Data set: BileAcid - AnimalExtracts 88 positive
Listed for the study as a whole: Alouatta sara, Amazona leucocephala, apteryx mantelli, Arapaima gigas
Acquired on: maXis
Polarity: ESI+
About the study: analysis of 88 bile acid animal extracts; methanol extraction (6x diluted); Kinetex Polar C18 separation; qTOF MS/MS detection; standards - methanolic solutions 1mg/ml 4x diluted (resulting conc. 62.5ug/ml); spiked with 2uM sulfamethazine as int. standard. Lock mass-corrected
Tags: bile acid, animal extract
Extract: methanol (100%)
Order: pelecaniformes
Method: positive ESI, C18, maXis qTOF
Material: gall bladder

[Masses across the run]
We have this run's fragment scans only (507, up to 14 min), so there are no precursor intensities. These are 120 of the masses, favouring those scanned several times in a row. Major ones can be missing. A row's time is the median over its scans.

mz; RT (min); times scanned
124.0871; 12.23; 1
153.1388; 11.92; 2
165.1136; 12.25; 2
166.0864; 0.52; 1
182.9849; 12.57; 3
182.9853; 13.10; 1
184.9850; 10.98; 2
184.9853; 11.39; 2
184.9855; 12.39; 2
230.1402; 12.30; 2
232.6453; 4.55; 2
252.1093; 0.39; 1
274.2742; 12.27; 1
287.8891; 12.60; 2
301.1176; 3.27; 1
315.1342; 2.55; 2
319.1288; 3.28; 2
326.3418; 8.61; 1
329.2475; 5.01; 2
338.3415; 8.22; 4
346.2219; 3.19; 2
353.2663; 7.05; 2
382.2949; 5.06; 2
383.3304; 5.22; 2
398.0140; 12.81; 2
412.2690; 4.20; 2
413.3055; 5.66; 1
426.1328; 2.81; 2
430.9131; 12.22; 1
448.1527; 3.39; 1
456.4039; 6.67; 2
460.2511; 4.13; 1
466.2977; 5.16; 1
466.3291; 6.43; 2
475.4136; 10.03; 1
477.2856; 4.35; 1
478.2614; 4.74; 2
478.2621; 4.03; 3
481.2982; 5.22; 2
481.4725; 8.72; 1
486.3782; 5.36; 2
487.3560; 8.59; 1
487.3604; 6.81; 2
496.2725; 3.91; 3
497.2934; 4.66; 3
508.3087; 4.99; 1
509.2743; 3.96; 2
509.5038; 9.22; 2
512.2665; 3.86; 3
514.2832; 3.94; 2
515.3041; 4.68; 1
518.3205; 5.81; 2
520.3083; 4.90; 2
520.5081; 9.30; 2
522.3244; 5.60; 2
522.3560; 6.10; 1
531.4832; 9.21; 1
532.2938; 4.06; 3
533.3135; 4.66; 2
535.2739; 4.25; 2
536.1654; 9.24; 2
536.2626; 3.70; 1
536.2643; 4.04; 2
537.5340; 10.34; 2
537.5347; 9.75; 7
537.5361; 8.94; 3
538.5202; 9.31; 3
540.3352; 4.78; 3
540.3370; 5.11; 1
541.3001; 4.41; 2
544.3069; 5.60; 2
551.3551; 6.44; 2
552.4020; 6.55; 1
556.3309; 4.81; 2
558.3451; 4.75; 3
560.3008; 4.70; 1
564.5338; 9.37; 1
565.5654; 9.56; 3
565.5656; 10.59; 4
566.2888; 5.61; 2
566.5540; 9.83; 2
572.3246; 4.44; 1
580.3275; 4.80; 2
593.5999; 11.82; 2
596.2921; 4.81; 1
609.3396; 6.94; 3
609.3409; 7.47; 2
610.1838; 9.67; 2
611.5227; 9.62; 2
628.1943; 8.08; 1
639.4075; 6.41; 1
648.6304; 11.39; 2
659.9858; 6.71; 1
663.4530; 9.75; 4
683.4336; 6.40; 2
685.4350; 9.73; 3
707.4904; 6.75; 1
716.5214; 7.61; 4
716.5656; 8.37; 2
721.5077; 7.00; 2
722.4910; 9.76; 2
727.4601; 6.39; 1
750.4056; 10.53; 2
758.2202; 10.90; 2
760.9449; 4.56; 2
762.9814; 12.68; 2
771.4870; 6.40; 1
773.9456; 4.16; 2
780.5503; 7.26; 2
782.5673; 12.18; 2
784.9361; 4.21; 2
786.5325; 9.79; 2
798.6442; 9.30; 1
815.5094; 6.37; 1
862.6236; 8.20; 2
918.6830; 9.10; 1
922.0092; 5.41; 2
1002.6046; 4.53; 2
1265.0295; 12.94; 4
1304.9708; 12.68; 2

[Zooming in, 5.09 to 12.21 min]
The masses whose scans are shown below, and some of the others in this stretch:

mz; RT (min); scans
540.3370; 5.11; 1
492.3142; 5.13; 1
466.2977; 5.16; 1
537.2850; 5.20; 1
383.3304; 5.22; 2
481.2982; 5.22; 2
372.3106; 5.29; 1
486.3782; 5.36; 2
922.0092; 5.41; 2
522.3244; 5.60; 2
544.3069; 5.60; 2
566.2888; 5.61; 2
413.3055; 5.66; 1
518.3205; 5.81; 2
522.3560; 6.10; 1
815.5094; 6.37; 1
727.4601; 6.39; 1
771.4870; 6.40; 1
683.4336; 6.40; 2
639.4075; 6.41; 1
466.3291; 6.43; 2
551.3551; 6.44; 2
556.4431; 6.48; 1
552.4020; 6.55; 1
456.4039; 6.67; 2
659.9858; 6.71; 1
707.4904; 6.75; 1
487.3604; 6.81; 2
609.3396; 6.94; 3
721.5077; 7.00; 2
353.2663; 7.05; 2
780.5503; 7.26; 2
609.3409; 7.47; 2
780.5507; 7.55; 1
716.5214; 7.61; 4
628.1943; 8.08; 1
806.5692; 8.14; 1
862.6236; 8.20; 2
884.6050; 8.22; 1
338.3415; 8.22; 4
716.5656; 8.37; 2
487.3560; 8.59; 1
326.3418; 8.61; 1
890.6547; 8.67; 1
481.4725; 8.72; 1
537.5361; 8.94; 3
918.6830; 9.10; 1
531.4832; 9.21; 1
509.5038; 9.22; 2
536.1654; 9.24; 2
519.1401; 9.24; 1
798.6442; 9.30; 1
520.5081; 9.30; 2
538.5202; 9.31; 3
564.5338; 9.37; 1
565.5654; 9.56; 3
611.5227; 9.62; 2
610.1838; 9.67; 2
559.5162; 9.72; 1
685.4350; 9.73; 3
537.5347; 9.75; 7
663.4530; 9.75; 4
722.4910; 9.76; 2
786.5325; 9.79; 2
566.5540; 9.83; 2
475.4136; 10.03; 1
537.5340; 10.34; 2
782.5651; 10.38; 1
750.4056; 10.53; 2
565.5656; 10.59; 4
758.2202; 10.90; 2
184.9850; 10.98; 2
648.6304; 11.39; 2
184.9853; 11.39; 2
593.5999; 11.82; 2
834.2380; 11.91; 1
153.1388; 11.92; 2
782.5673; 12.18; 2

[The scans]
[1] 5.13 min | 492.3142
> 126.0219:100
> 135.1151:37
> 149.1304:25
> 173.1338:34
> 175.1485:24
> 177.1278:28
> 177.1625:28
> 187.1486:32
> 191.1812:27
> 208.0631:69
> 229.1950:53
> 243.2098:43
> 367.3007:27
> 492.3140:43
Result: Ion formula C28H46NO4S+; adduct and structure open. Estimated probability 0.99. Class: Steroids and steroid derivatives.

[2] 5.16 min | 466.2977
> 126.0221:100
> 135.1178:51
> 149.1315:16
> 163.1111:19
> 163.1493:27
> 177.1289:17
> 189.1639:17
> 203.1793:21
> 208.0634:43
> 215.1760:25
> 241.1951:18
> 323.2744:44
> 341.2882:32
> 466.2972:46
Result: Taurolithocholic acid, CC(CCC(=O)NCCS(=O)(=O)O)C1CCC2C3CCC4CC(O)CCC4(C)C3CCC12C or a close isomer (C26H45NO5S, [M+H-H2O]+). Estimated probability 0.96. Class: Steroids and steroid derivatives.
Chance of each structure for C26H45NO5S [M+H-H2O]+: Taurolithocholic acid, CC(CCC(=O)NCCS(=O)(=O)O)C1CCC2C3CCC4CC(O)CCC4(C)C3CCC12C 0.41 | something else 0.59

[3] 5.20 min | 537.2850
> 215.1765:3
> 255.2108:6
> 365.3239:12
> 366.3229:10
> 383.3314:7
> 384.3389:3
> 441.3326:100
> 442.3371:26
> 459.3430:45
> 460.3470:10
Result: Ion C27H46NaO7S+, likely [M+Na]+ of C27H46O7S; structure open. Estimated probability 0.76. Class: Steroids and steroid derivatives.

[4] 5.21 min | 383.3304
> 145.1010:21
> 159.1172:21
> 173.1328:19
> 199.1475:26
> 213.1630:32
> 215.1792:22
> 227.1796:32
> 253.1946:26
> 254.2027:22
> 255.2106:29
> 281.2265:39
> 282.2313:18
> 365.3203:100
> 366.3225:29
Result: Ion formula C27H43O+; adduct and structure open. Estimated probability 1.00. Class: Steroids and steroid derivatives.

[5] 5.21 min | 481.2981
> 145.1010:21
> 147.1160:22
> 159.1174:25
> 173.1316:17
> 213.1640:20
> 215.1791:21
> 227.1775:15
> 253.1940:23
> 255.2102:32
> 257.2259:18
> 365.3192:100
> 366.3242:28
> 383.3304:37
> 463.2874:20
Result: Level 3: related to the [M+H-2H2O]+ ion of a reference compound, CC(CCCC(C)(O)COS(=O)(=O)O)C1CCC2C3C(O)CC4CC(O)CCC4(C)C3CC(O)C12C, with -O (-15.9949 Da). Ion formula C27H45O5S+. The scaffold is a hypothesis.

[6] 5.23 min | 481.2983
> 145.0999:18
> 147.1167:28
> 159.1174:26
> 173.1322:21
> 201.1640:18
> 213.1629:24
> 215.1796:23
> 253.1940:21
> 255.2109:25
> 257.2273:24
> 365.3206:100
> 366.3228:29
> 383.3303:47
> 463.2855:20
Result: Assigned product ions: 383.3303 C27H43O+, 255.2109 C19H27+, 159.1174 C12H15+, 147.1167 C11H15+. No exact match. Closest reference: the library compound, CC(CCCC(C)(O)COS(=O)(=O)O)C1CCC2C3C(O)CC4CC(O)CCC4(C)C3CC(O)C12C ([M+H-2H2O]+ 497.2931), shifted by -15.9949 (-O). Ion formula C27H45O5S+. Treat the relationship as a lead only.

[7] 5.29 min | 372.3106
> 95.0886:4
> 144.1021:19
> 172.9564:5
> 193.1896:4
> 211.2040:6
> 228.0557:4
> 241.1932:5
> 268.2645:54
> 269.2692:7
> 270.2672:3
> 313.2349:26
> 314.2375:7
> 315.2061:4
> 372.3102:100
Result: Ion formula C21H42NO4+; adduct and structure open. Estimated probability 0.98. Class: Fatty Acyls.

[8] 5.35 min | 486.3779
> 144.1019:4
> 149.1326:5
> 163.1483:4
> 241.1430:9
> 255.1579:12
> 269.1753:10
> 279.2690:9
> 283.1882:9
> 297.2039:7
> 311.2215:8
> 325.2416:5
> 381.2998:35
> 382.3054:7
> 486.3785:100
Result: Small ions: 163.1483 C12H19+, 149.1326 C11H17+, 144.1019 C7H14NO2+.

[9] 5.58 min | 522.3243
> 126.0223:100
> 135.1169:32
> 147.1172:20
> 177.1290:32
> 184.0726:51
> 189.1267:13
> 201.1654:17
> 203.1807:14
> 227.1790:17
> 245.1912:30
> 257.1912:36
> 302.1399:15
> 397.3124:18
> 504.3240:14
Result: Small ions: 147.1172 C11H15+, 135.1169 C10H15+.

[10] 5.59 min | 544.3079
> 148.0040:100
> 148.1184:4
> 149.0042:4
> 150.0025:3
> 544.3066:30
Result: Ion formula C29H47NNaO5S+; adduct and structure open. This ion alone may not settle the call. Estimated probability 0.94.

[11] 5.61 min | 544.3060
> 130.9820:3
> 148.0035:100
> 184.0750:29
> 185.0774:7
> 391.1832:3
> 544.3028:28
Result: Ion formula C29H47NNaO5S+; adduct and structure open. This ion alone may not settle the call. Estimated probability 0.95.

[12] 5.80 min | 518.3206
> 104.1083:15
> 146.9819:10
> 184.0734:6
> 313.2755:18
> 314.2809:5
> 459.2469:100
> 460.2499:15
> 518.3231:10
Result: Assigned product ions: 459.2469 C21H41NaO7P+, 146.9819 C2H5NaO4P+. Lipid LPC 16:0 (C24H50NO7P, [M+Na]+); chains and positions are not fixed. Estimated probability 0.96.

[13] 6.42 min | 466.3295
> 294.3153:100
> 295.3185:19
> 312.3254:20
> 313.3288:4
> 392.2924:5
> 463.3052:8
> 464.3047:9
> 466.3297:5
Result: Ion C23H49NO6P+, likely [M+H]+ of C23H48NO6P; structure open. Estimated probability 0.98. Class: Glycerophospholipids.
Chance of each structure for C23H48NO6P [M+H]+: CCCCCCCCC=CCCCCCCCCNCCOP(=O)(O)OCC(O)CO (in silico) 0.09 | something else 0.91

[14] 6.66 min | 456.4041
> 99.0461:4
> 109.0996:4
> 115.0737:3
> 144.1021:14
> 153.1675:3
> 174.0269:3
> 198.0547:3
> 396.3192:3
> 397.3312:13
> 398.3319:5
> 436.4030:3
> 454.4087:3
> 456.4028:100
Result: Losses from the precursor: C3H9N to 397.3312. Ion formula C27H54NO4+; adduct and structure open.

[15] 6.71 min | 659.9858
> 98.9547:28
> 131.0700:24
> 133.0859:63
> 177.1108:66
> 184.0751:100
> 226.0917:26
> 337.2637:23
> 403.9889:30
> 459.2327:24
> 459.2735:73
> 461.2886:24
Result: Small ions: 133.0859 C6H13O3+, 131.0700 C6H11O3+. Commonly read as 133.0859 (polyethylene glycol unit), though other structures fit.

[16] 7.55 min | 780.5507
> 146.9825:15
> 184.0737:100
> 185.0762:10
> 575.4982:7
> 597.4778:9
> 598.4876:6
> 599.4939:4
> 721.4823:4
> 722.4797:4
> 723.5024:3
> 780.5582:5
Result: Best ion formula, uncertain: C42H80NNaO8P+. Estimated probability 0.62. Class: Glycerophospholipids.

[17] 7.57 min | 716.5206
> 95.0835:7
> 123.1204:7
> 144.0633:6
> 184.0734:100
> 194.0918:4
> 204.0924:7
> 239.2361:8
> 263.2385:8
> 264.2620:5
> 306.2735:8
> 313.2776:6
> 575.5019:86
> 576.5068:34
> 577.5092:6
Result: Ion formula C39H75NO8P+; adduct and structure open. Estimated probability 1.00. Class: Glycerophospholipids.

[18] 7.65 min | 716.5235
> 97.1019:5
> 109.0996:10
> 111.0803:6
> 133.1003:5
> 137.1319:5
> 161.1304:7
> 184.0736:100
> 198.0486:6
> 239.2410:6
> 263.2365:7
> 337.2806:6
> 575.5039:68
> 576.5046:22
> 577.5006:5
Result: Peaks explained: 575.5039 C37H67O4+, 263.2365 C18H31O+, 184.0736 C5H15NO4P+, 137.1319 C10H17+, 133.1003 C10H13+, 111.0803 C7H11O+. Ion formula C39H75NO8P+; adduct and structure open. Estimated probability 1.00. Class: Glycerophospholipids.

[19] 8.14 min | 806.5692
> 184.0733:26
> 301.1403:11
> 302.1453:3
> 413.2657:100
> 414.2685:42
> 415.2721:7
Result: Fragment formulas: 413.2657 C19H42O7P+, 301.1403 C11H26O7P+, 184.0733 C5H15NO4P+. Ion C46H81NO8P+, likely [M+H]+ of C46H80NO8P; structure open. Estimated probability 0.85. Class: Glycerophospholipids.

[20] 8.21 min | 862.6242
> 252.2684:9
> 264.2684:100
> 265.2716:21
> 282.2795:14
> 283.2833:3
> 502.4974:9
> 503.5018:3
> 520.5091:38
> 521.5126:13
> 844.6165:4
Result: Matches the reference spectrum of Hex2Cer 18:1;O2/16:0: C46H87NO13, ion [M+H]+. (dihexosylceramide)

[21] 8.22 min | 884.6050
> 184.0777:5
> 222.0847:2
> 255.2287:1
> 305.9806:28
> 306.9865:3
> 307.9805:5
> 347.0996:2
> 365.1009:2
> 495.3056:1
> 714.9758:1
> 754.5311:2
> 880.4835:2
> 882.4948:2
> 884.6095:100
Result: Appears at about the same time as scan 20, and the two masses fit one molecule, C46H87NO13, as [M+H]+ there and [M+Na]+ here. The ion is then C46H87NNaO13+.

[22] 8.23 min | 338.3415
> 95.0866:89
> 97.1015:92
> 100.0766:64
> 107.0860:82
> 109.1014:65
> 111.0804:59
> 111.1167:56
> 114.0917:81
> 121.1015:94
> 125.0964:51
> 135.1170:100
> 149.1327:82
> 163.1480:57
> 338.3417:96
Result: Ion formula C22H44NO+; adduct and structure open. Estimated probability 1.00. Class: Fatty Acyls.

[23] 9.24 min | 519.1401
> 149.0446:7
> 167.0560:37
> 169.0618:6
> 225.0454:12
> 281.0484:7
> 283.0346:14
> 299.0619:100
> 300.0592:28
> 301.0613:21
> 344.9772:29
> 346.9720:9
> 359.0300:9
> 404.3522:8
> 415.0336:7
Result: Reads as siloxane background ion. Estimated probability 0.95.

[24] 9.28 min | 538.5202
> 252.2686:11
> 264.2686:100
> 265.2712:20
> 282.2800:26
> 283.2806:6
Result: Assigned product ions: 282.2800 C18H36NO+, 264.2686 C18H34N+, 252.2686 C17H34N+. ceramide; Cer 18:1;O2/16:0; C34H67NO3; [M+H]+.

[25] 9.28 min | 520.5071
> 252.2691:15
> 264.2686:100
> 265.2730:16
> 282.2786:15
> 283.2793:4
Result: ceramide; Cer 18:1;O2/16:0; C34H67NO3; [M+H-H2O]+. Double-bond positions are not determined.

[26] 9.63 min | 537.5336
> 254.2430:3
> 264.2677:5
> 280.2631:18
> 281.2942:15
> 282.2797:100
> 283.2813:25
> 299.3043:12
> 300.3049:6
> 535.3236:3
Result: Fragment formulas: 282.2797 C18H36NO+, 281.2942 C18H37N2+, 280.2631 C18H34NO+, 264.2677 C18H34N+. Ion C34H69N2O2+, likely [M+H]+ of C34H68N2O2; structure open. Estimated probability 0.96. Class: Fatty Acyls.
Chance of each structure for C34H68N2O2 [M+H]+: N-[2-(hexadecanoylamino)ethyl]hexadecanamide, CCCCCCCCCCCCCCCC(=O)NCCNC(=O)CCCCCCCCCCCCCCC 0.61 | something else 0.39

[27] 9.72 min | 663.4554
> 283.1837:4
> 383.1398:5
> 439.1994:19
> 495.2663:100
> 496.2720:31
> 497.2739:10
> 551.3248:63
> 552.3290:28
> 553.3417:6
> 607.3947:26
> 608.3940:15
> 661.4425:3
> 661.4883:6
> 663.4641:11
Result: Peaks explained: 495.2663 C30H40O4P+, 383.1398 C22H24O4P+. [M+H]+, C42H63O4P, CC(C)(C)c1ccc(OP(=O)(Oc2ccc(C(C)(C)C)cc2C(C)(C)C)Oc2ccc(C(C)(C)C)cc2C(C)(C)C)c(C(C)(C)C)c1, Tris(2,4-di-tert-butylphenyl)phosphate [level 2]. Compound class: Organic acids and derivatives > Organic phosphoric acids and derivatives.

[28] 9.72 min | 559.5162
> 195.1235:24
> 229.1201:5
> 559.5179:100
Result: Appears at about the same time as scan 26, and together they fit one molecule, C34H68N2O2, as [M+H]+ there and [M+Na]+ here. Tentatively N-[2-(hexadecanoylamino)ethyl]hexadecanamide, CCCCCCCCCCCCCCCC(=O)NCCNC(=O)CCCCCCCCCCCCCCC or a related isomer (C34H68N2O2, [M+Na]+). Estimated probability 0.62. Class: Fatty Acyls. This ion alone may not settle the call.

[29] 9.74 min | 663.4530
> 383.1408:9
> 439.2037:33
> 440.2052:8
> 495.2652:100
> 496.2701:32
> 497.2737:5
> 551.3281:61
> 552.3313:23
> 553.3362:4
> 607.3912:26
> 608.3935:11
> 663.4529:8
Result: Putatively Tris(2,4-di-tert-butylphenyl)phosphate (C42H63O4P, [M+H]+): CC(C)(C)c1ccc(OP(=O)(Oc2ccc(C(C)(C)C)cc2C(C)(C)C)Oc2ccc(C(C)(C)C)cc2C(C)(C)C)c(C(C)(C)C)c1. (Organic phosphoric acids and derivatives)

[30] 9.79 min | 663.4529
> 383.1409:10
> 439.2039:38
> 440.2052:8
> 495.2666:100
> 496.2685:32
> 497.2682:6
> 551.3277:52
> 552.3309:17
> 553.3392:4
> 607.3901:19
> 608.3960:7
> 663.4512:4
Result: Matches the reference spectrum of Tris(2,4-di-tert-butylphenyl)phosphate. Formula C42H63O4P, ion [M+H]+, structure CC(C)(C)c1ccc(OP(=O)(Oc2ccc(C(C)(C)C)cc2C(C)(C)C)Oc2ccc(C(C)(C)C)cc2C(C)(C)C)c(C(C)(C)C)c1. Compound class: Organic acids and derivatives > Organic phosphoric acids and derivatives.

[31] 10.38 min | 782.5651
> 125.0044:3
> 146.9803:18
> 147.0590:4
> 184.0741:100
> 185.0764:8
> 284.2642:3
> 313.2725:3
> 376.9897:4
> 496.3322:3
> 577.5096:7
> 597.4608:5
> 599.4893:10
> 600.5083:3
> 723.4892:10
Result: Best ion formula, uncertain: C42H82NNaO8P+. Estimated probability 0.64.

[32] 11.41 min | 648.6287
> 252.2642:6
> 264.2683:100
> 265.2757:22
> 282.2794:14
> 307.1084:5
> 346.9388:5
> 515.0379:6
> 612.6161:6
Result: Assigned ions: 282.2794 C18H36NO+, 264.2683 C18H34N+. Cer 18:1;O2/24:1, C42H81NO3, [M+H]+; ceramide by its class-specific fragments. Double-bond positions are not determined.

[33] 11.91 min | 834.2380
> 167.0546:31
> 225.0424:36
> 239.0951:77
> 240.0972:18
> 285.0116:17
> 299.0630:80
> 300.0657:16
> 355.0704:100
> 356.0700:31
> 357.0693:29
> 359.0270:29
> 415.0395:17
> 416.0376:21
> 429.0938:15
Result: Reads as siloxane background ion. Estimated probability 0.95.

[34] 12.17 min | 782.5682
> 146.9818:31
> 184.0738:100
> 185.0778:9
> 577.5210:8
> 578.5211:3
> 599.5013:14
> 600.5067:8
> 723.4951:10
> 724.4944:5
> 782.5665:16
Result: Assigned product ions: 723.4951 C39H73NaO8P+, 146.9818 C2H5NaO4P+. Ion formula C42H82NNaO8P+; adduct and structure open. Estimated probability 0.97. Class: Glycerophospholipids.

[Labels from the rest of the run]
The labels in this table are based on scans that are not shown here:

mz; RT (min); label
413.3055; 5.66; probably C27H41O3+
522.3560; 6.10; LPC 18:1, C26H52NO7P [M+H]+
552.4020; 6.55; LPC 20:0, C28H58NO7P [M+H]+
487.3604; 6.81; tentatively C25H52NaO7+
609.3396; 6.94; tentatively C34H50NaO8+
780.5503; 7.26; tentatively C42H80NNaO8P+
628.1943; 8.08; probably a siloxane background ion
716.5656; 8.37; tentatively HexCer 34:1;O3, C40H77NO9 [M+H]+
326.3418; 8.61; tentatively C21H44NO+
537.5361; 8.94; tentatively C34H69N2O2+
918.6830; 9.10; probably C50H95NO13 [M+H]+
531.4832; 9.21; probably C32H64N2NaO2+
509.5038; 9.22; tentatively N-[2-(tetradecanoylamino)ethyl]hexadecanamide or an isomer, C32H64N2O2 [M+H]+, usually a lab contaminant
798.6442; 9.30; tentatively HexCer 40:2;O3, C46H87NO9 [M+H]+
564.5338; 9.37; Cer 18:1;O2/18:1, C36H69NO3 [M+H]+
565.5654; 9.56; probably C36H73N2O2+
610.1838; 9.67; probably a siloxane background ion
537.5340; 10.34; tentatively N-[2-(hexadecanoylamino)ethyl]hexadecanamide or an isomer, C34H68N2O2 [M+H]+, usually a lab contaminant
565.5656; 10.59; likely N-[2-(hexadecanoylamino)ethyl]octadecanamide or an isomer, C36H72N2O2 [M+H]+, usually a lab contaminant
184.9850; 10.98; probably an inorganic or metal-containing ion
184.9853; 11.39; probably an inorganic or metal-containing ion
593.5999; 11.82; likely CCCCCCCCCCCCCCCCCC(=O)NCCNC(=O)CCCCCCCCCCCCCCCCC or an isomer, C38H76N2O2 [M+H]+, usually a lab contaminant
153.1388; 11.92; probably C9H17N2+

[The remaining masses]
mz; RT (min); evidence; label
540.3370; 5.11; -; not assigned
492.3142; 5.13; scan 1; C28H46NO4S+
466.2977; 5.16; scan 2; Taurolithocholic acid or an isomer, C26H45NO5S [M+H-H2O]+
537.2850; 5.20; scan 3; probably C27H46O7S [M+Na]+
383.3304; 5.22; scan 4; C27H43O+
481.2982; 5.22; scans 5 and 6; C27H45O5S+
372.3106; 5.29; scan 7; C21H42NO4+
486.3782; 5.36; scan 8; not assigned
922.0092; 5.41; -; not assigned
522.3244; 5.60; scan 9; not assigned
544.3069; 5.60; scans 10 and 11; probably C29H47NNaO5S+
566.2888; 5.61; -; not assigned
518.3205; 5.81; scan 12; LPC 16:0, C24H50NO7P [M+Na]+
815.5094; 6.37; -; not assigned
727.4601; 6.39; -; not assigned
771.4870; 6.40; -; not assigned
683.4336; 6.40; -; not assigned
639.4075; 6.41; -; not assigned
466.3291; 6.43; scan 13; probably C23H48NO6P [M+H]+
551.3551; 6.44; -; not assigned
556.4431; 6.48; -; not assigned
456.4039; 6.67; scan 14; probably C27H54NO4+
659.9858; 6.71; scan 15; not assigned
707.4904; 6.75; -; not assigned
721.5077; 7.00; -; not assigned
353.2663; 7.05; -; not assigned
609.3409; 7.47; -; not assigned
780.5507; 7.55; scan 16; tentatively C42H80NNaO8P+
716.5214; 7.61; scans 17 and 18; C39H75NO8P+
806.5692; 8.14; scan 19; probably C46H80NO8P [M+H]+
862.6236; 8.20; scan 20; putatively Hex2Cer 18:1;O2/16:0, C46H87NO13 [M+H]+
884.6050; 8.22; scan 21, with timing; probably [M+Na]+ of the molecule that gives 862.6236 (putatively Hex2Cer 18:1;O2/16:0)
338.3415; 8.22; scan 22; C22H44NO+
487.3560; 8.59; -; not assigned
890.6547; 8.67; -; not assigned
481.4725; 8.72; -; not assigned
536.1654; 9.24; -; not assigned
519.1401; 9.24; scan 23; probably a siloxane background ion
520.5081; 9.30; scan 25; Cer 18:1;O2/16:0, C34H67NO3 [M+H-H2O]+
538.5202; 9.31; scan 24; Cer 18:1;O2/16:0, C34H67NO3 [M+H]+
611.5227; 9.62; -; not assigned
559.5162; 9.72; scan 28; tentatively N-[2-(hexadecanoylamino)ethyl]hexadecanamide or an isomer, C34H68N2O2 [M+Na]+, usually a lab contaminant
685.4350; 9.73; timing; probably [M+Na]+ of the molecule that gives 663.4530 (putatively Tris(2,4-di-tert-butylphenyl)phosphate), usually a lab contaminant
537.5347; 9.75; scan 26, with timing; probably [M+H]+ of the molecule that gives 559.5162 (tentatively N-[2-(hexadecanoylamino)ethyl]hexadecanamide or an isomer), usually a lab contaminant
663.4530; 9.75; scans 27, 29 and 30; putatively Tris(2,4-di-tert-butylphenyl)phosphate, C42H63O4P [M+H]+, usually a lab contaminant
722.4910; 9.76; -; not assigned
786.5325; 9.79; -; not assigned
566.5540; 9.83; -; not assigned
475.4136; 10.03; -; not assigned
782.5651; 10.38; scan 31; tentatively C42H82NNaO8P+
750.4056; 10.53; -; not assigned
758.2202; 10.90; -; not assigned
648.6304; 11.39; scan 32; Cer 18:1;O2/24:1, C42H81NO3 [M+H]+
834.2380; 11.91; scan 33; probably a siloxane background ion
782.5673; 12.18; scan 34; C42H82NNaO8P+

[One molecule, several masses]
- At 8.20 min, 2 masses probably come from one molecule, putatively Hex2Cer 18:1;O2/16:0 (C46H87NO13): 862.6236 [M+H]+ and 884.6050 [M+Na]+.
- At 9.72 min, 2 masses probably come from one molecule, tentatively N-[2-(hexadecanoylamino)ethyl]hexadecanamide or an isomer (C34H68N2O2), usually a lab contaminant: 559.5162 [M+Na]+ and 537.5347 [M+H]+.
- At 9.75 min, 2 masses probably come from one molecule, putatively Tris(2,4-di-tert-butylphenyl)phosphate (C42H63O4P), usually a lab contaminant: 663.4530 [M+H]+ and 685.4350 [M+Na]+.